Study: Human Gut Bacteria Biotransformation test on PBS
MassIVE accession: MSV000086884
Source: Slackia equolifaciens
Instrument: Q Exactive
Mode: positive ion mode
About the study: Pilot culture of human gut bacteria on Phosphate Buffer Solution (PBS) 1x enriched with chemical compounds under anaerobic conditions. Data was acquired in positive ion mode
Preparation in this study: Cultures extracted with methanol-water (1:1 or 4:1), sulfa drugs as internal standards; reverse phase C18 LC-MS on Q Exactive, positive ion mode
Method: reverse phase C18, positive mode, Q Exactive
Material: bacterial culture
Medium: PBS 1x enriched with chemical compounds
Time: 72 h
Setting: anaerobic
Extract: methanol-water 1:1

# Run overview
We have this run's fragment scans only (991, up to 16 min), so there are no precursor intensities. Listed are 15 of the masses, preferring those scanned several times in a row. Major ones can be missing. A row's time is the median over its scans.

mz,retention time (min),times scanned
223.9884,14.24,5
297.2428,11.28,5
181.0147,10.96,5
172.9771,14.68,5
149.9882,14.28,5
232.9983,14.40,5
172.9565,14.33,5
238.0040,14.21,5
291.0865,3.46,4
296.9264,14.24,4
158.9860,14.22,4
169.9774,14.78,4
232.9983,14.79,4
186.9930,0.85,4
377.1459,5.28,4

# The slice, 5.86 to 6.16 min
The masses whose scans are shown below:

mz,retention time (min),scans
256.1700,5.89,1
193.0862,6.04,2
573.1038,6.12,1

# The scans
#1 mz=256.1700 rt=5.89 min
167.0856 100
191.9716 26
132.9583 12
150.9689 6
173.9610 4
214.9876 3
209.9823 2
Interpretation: The ion is C17H22NO+.

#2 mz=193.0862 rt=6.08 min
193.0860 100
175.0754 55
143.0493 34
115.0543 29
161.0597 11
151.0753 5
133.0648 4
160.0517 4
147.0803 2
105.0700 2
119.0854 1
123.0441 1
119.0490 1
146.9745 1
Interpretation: The ion is C11H13O3+. Class: Cinnamic acids and derivatives.

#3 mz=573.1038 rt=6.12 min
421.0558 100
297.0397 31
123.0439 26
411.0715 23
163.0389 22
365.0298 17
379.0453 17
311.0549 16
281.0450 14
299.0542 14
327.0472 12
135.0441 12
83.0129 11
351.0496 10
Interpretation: Assigned ions: 421.0558 C22H13O9+, 297.0397 C16H9O6+. C30H21O12+; most likely C30H20O12 as [M+H]+. No structure assigned.
Ranked candidates for C30H20O12 [M+H]+:
O=C1CC(c2ccc(O)c(O)c2)Oc2c1c(O)cc(O)c2-c1cc(-c2cc(=O)c3c(O)cc(O)cc3o2)cc(O)c1O, p=7%
O=C1CC(c2ccc(O)c(O)c2)Oc2cc(O)c(-c3c(-c4cc(=O)c5c(O)cc(O)cc5o4)ccc(O)c3O)c(O)c21, p=3%
other, p=90%

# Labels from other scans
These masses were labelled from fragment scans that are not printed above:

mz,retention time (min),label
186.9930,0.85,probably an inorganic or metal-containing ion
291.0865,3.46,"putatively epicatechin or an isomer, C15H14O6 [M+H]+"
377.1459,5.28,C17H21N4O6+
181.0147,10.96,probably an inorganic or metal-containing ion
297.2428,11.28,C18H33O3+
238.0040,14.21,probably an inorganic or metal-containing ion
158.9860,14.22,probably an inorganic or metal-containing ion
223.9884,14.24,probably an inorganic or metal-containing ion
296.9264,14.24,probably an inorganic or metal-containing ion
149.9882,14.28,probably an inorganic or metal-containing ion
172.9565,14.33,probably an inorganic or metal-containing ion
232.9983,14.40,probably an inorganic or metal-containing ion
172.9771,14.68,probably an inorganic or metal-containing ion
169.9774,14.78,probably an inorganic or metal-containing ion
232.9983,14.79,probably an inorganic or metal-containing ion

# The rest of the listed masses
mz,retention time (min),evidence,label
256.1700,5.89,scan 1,C17H22NO+
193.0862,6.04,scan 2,C11H13O3+
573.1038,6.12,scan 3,probably C30H20O12 [M+H]+